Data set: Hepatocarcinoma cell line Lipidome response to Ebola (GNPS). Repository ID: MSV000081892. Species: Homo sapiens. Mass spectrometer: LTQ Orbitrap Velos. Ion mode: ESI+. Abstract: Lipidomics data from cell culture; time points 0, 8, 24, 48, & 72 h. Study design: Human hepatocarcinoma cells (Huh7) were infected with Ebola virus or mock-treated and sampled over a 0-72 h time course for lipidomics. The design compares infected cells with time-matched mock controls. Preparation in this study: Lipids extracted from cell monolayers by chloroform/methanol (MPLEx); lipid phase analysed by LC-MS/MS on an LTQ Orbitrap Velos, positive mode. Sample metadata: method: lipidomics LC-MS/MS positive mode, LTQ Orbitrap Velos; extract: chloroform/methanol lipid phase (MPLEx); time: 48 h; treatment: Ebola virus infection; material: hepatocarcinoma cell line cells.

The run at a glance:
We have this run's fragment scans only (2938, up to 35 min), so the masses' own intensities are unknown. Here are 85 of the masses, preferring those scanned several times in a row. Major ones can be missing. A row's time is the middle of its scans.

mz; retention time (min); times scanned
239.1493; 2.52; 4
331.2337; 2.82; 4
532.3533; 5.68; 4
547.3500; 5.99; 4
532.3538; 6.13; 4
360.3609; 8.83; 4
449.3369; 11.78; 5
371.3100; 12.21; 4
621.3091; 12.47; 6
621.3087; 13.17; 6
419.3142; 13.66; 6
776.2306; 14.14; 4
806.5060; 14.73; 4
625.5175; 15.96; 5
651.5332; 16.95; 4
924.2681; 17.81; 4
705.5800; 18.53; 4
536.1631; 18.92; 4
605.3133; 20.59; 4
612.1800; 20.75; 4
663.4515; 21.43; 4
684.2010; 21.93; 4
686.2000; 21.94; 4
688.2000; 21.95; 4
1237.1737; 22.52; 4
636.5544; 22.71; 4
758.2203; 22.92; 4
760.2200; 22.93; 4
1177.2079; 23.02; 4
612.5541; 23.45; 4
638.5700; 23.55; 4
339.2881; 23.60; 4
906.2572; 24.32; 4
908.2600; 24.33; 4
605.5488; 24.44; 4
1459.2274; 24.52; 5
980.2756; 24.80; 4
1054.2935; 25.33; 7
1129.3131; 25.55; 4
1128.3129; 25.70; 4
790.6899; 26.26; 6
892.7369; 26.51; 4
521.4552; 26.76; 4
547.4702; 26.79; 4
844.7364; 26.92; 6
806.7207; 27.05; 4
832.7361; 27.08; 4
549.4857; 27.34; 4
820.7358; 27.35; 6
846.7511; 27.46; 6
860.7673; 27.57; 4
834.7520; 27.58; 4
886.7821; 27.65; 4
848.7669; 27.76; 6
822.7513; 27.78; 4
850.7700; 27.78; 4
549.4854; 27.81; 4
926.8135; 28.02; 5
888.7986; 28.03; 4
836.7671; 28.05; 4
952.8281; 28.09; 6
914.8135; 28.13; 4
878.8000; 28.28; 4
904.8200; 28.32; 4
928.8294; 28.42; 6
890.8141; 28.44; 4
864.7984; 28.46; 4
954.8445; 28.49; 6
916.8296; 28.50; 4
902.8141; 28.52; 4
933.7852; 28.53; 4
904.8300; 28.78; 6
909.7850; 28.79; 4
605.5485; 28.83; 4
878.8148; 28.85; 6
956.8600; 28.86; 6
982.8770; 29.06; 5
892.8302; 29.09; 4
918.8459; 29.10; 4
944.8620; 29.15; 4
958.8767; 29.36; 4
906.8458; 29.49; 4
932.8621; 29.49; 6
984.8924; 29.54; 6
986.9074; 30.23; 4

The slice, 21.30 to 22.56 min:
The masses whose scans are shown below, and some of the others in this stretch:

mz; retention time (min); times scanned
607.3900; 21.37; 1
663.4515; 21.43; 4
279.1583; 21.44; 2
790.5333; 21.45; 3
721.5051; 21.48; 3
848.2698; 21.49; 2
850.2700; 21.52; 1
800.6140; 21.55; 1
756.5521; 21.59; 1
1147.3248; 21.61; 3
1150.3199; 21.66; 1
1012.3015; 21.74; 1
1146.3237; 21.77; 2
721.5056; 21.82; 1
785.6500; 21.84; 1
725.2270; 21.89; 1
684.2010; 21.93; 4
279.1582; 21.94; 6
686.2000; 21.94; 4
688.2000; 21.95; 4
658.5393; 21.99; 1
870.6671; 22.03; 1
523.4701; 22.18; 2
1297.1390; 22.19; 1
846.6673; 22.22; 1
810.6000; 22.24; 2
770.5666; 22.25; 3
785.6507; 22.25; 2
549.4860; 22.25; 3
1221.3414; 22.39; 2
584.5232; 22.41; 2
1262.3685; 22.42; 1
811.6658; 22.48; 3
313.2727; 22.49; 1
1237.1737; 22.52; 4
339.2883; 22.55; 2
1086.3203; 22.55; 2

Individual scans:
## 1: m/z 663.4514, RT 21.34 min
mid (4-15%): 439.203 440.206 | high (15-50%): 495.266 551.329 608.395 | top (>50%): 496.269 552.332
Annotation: [M+H]+ of C42H63O4P, probably Tris(2,4-di-tert-butylphenyl)phosphate, CC(C)(C)c1ccc(OP(=O)(Oc2ccc(C(C)(C)C)cc2C(C)(C)C)Oc2ccc(C(C)(C)C)cc2C(C)(C)C)c(C(C)(C)C)c1.

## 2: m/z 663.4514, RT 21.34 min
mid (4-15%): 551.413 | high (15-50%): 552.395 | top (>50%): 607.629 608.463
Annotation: Ion formula C42H64O4P+; adduct and structure open. A better scan would help confirm this. Much of the strong signal is not assigned to this ion.

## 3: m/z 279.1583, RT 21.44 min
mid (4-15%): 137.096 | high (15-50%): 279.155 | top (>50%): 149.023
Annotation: [M+H]+ of C16H22O4; a weak lead is Dibutyl phthalate, CCCCOC(=O)c1ccccc1C(=O)OCCCC or something close to it. Class: Benzene and substituted derivatives.
Peak assignments:
137.096 C9H13O+
149.023 C8H5O3+

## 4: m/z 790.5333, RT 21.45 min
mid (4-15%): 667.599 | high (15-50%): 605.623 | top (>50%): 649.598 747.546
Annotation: Best ion formula, uncertain: C43H78NNaO8P+. A better scan would help confirm this. Much of the strong signal is not assigned to this ion.

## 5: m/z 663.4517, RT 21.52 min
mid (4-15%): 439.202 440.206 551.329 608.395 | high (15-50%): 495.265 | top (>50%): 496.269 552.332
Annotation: [M+H]+ of C42H63O4P, probably Tris(2,4-di-tert-butylphenyl)phosphate, CC(C)(C)c1ccc(OP(=O)(Oc2ccc(C(C)(C)C)cc2C(C)(C)C)Oc2ccc(C(C)(C)C)cc2C(C)(C)C)c(C(C)(C)C)c1.

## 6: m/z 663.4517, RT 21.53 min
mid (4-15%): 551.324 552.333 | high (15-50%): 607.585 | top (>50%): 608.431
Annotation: Ion formula C42H64O4P+; adduct and structure open. A better scan would help confirm this.

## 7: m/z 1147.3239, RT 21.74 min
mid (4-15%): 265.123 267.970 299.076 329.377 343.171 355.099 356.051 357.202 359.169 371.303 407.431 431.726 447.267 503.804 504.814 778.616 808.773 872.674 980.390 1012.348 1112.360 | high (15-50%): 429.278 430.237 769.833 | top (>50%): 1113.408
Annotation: Best ion formula, uncertain: C54H60NaO26+. Much of the strong signal is not assigned to this ion.

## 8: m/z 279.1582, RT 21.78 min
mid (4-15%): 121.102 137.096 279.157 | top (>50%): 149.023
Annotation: [M+H]+ of C16H22O4; a weak lead is Dibutyl phthalate, CCCCOC(=O)c1ccccc1C(=O)OCCCC or something close to it.
Peak assignments:
121.102 C9H13+
137.096 C9H13O+
149.023 C8H5O3+
279.157 precursor
Structure candidates for C16H22O4 [M+H]+, most likely first:
Dibutyl phthalate, CCCCOC(=O)c1ccccc1C(=O)OCCCC (0.32)
Diisobutyl phthalate, CC(C)COC(=O)c1ccccc1C(=O)OCC(C)C (0.06)
Octyl hydrogen phthalate, CCCCCCCCOC(=O)c1ccccc1C(=O)O (0.06)
something else (0.56)

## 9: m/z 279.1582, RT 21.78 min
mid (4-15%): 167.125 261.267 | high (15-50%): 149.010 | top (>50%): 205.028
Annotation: Ion formula C16H23O4+; adduct and structure open. A better scan would help confirm this. Much of the strong signal is not assigned to this ion.

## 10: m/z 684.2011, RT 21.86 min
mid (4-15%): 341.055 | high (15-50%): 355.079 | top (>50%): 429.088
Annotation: Likely siloxane background ion. A better scan would help confirm this.

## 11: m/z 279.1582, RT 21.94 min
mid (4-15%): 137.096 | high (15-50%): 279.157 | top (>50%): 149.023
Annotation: [M+H]+ of C16H22O4; a weak lead is Dibutyl phthalate, CCCCOC(=O)c1ccccc1C(=O)OCCCC or something close to it.
Peak assignments:
137.096 C9H13O+
149.023 C8H5O3+
279.157 precursor

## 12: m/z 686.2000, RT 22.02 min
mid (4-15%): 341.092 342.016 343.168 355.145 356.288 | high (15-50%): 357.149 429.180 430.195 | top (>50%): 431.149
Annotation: Likely siloxane background ion. A better scan would help confirm this.

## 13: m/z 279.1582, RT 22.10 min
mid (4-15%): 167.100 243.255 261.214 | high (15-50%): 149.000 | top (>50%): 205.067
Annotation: Ion formula C16H23O4+; adduct and structure open. A better scan would help confirm this. Much of the strong signal is not assigned to this ion.

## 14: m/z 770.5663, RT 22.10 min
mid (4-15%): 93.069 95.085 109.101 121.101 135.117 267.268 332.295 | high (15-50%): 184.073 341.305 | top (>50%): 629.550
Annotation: Ion formula C43H81NO8P+; adduct and structure open.
Peak assignments:
93.069 C7H9+
95.085 C7H11+
109.101 C8H13+
121.101 C9H13+
135.117 C10H15+
184.073 C5H15NO4P+
267.268 C18H35O+
332.295 C22H38NO+
341.305 C21H41O3+
629.550 C41H73O4+

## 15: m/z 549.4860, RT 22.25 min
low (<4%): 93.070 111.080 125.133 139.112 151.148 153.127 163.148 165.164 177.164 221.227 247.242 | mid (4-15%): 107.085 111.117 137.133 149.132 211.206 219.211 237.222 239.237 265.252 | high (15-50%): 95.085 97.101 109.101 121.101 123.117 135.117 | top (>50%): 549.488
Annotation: Ion formula C35H65O4+; adduct and structure open.
Peak assignments:
93.070 C7H9+
95.085 C7H11+
97.101 C7H13+
107.085 C8H11+
109.101 C8H13+
111.080 C7H11O+
111.117 C8H15+
121.101 C9H13+
123.117 C9H15+
125.133 C9H17+
135.117 C10H15+
137.133 C10H17+
139.112 C9H15O+
149.132 C11H17+
151.148 C11H19+
153.127 C10H17O+
163.148 C12H19+
165.164 C12H21+
177.164 C13H21+
211.206 C14H27O+
219.211 C16H27+
221.227 C16H29+
237.222 C16H29O+
239.237 C16H31O+
247.242 C18H31+
265.252 C18H33O+
549.488 precursor

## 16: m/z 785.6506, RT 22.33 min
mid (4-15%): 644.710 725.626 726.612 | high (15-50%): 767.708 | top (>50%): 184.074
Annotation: Lipid: SM 40:2;O2 (C45H89N2O6P, [M+H]+).

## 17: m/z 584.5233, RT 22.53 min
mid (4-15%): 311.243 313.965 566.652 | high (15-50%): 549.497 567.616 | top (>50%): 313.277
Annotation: Ion formula C35H70NO5+; adduct and structure open. Class: Glycerolipids.
Peak assignments:
313.277 C22H35N+•

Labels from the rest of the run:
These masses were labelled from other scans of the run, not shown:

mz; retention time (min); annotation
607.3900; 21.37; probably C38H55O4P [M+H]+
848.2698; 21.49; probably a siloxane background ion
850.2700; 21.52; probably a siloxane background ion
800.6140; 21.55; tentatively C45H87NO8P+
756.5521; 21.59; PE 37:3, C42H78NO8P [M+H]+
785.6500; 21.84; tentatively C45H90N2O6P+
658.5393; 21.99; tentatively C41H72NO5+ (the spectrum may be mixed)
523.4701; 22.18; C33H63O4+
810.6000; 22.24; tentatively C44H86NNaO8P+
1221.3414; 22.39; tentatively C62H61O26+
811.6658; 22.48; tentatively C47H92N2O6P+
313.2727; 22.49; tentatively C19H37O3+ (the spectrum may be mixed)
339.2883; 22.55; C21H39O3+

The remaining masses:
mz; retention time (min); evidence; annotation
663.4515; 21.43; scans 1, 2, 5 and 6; likely Tris(2,4-di-tert-butylphenyl)phosphate, C42H63O4P [M+H]+, usually a lab contaminant
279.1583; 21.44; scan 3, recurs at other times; tentatively Dibutyl phthalate or an isomer, C16H22O4 [M+H]+, usually a lab contaminant (perhaps background, or a peak's tail)
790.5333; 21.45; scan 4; tentatively C43H78NNaO8P+ (the spectrum may be mixed)
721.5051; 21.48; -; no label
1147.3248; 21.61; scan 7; tentatively C54H60NaO26+ (the spectrum may be mixed)
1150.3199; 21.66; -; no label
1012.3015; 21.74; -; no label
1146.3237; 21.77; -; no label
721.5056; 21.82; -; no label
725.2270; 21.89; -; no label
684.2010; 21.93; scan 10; probably a siloxane background ion
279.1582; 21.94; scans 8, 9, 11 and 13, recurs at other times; tentatively Dibutyl phthalate or an isomer, C16H22O4 [M+H]+, usually a lab contaminant (perhaps background, or a peak's tail)
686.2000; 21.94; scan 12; probably a siloxane background ion
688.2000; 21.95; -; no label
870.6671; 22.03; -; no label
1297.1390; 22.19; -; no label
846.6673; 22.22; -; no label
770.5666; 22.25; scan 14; C43H81NO8P+
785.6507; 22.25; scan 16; SM 40:2;O2, C45H89N2O6P [M+H]+
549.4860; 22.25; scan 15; C35H65O4+
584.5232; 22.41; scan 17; C35H70NO5+
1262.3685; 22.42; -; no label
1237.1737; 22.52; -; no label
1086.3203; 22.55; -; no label